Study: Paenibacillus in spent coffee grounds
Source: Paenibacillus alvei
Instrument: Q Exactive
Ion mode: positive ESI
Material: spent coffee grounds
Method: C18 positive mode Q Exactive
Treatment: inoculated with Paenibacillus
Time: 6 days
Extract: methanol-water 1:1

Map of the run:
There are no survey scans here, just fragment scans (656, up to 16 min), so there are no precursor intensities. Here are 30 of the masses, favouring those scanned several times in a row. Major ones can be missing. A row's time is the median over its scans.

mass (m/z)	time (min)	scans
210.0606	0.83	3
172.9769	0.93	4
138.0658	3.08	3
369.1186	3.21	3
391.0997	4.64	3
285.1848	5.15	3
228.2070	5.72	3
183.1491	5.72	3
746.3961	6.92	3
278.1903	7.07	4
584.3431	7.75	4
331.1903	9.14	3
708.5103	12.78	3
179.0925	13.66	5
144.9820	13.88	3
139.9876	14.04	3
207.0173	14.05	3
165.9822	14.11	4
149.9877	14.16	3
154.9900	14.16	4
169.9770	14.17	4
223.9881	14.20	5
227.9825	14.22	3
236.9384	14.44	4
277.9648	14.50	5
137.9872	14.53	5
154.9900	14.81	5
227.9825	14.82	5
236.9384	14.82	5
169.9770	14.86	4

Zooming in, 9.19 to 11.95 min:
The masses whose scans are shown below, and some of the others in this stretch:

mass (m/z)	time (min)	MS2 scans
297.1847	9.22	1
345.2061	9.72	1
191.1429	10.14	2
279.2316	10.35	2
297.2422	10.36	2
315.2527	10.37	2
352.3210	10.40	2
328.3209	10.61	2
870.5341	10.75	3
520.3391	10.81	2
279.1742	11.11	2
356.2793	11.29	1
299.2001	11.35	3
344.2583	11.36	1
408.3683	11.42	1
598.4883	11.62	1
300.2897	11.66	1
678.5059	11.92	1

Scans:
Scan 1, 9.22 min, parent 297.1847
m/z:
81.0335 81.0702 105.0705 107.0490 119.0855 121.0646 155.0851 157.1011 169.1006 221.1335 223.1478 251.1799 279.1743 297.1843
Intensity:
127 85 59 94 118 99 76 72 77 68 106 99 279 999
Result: Ion formula C20H25O2+; adduct and structure open. (p = 1.00).
Peak formulas, by exact mass:
- 297.1843 C20H25O2+ (precursor)
- 279.1743 C20H23O+ loss of H2O
- 251.1799 C19H23+ loss of CH2O2
- 223.1478 C17H19+ loss of C3H6O2
- 169.1006 C13H13+
- 157.1011 C12H13+
- 155.0851 C12H11+
- 121.0646 C8H9O+
- 119.0855 C9H11+
- 107.0490 C7H7O+
- 105.0705 C8H9+
- 81.0702 C6H9+
- 81.0335 C5H5O+

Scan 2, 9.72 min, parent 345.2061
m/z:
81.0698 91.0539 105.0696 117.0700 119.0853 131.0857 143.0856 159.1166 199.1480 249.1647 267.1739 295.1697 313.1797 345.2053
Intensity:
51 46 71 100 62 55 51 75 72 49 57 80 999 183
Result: Ion formula C21H29O4+; adduct and structure open. (p = 0.98).
Peak formulas, by exact mass:
- 345.2053 C21H29O4+ (precursor)
- 313.1797 C20H25O3+ loss of CH4O
- 295.1697 C20H23O2+
- 267.1739 C19H23O+ loss of C2H6O3
- 199.1480 C15H19+
- 159.1166 C12H15+
- 143.0856 C11H11+
- 131.0857 C10H11+
- 119.0853 C9H11+
- 117.0700 C9H9+
- 105.0696 C8H9+
- 91.0539 C7H7+
- 81.0698 C6H9+

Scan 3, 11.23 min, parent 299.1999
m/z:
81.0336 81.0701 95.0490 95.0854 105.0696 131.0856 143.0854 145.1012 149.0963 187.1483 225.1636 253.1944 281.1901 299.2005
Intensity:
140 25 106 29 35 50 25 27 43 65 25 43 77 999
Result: Ion formula C20H27O2+; adduct and structure open. (p = 1.00).
Peak formulas, by exact mass:
- 299.2005 C20H27O2+ (precursor)
- 281.1901 C20H25O+ loss of H2O
- 253.1944 C19H25+ loss of CH2O2
- 225.1636 C17H21+ loss of C3H6O2
- 187.1483 C14H19+
- 149.0963 C10H13O+
- 145.1012 C11H13+
- 143.0854 C11H11+
- 131.0856 C10H11+
- 105.0696 C8H9+
- 95.0854 C7H11+
- 95.0490 C6H7O+
- 81.0701 C6H9+
- 81.0336 C5H5O+

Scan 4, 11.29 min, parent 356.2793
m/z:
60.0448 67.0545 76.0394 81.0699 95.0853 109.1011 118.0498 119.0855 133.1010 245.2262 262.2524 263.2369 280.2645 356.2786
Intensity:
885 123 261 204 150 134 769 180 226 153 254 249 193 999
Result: Ion formula C20H38NO4+; adduct and structure open. (p = 0.99).
Peak formulas, by exact mass:
- 356.2786 C20H38NO4+ (precursor)
- 263.2369 C18H31O+ loss of C2H7NO3
- 262.2524 C18H32N+ loss of C2H6O4
- 245.2262 C18H29+
- 133.1010 C10H13+
- 119.0855 C9H11+
- 118.0498 C4H8NO3+
- 109.1011 C8H13+
- 95.0853 C7H11+
- 81.0699 C6H9+
- 76.0394 C2H6NO2+
- 67.0545 C5H7+
- 60.0448 C2H6NO+

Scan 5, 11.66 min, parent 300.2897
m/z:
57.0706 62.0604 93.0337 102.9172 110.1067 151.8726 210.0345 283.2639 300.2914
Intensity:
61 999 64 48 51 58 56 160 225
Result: NAE 16:0, C18H37NO2, [M+H]+; N-acylethanolamine by its class-specific fragments.
Peak formulas, by exact mass:
- 300.2914 C18H38NO2+ (precursor)
- 283.2639 C18H35O2+ loss of NH3
- 62.0604 C2H8NO+
- 57.0706 C4H9+

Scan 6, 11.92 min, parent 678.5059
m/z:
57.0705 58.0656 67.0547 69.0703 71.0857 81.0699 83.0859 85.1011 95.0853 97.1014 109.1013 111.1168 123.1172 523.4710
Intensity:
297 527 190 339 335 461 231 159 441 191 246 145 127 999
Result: C36H73NO8P+; most likely C36H72NO8P as [M+H]+. No structure assigned. (p = 0.98). Likely class: Glycerophospholipids.
Structure candidates for C36H72NO8P [M+H]+, most likely first:
- CCCCCCCCCCCCCCC(=O)OCC(COP(=O)(O)OCCNC)OC(=O)CCCCCCCCCCCCCC (0.18)
- CCCCCCCCCCCCCCC(=O)OCC(COP(=O)(O)OCCCN)OC(=O)CCCCCCCCCCCCCC (0.11)
- CCCCCCCCCCCCCCCC(=O)OC(COC(=O)CCCCCCCCCCCCC)COP(=O)(O)OCCCN (0.03)
- none of these (0.68)
Peak formulas, by exact mass:
- 523.4710 C33H63O4+
- 123.1172 C9H15+
- 111.1168 C8H15+
- 109.1013 C8H13+
- 97.1014 C7H13+
- 95.0853 C7H11+
- 85.1011 C6H13+
- 83.0859 C6H11+
- 81.0699 C6H9+
- 71.0857 C5H11+
- 69.0703 C5H9+
- 67.0547 C5H7+
- 58.0656 C3H8N+
- 57.0705 C4H9+

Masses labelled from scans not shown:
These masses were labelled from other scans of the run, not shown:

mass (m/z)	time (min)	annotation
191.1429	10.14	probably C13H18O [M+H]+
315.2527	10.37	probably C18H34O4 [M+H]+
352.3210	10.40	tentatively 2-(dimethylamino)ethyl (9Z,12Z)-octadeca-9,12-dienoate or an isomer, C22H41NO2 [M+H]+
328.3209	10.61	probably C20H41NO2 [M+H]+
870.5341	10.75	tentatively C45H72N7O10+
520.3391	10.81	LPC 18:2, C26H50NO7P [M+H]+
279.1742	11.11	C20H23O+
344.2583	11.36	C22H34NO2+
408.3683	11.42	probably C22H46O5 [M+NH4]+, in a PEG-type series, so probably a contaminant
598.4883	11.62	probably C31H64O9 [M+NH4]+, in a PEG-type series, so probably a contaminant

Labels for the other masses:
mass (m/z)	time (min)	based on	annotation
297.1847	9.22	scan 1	C20H25O2+
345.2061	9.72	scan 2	C21H29O4+
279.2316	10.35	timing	probably [M+H-2H2O]+ of the molecule that gives 315.2527 (C18H34O4)
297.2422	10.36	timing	probably [M+H-H2O]+ of the molecule that gives 315.2527 (C18H34O4)
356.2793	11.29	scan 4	C20H38NO4+
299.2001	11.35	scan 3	C20H27O2+
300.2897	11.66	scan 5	NAE 16:0, C18H37NO2 [M+H]+
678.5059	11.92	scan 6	probably C36H72NO8P [M+H]+

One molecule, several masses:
- At 10.37 min, 3 masses probably come from one molecule, C18H34O4: 315.2527 [M+H]+, 297.2422 [M+H-H2O]+ and 279.2316 [M+H-2H2O]+.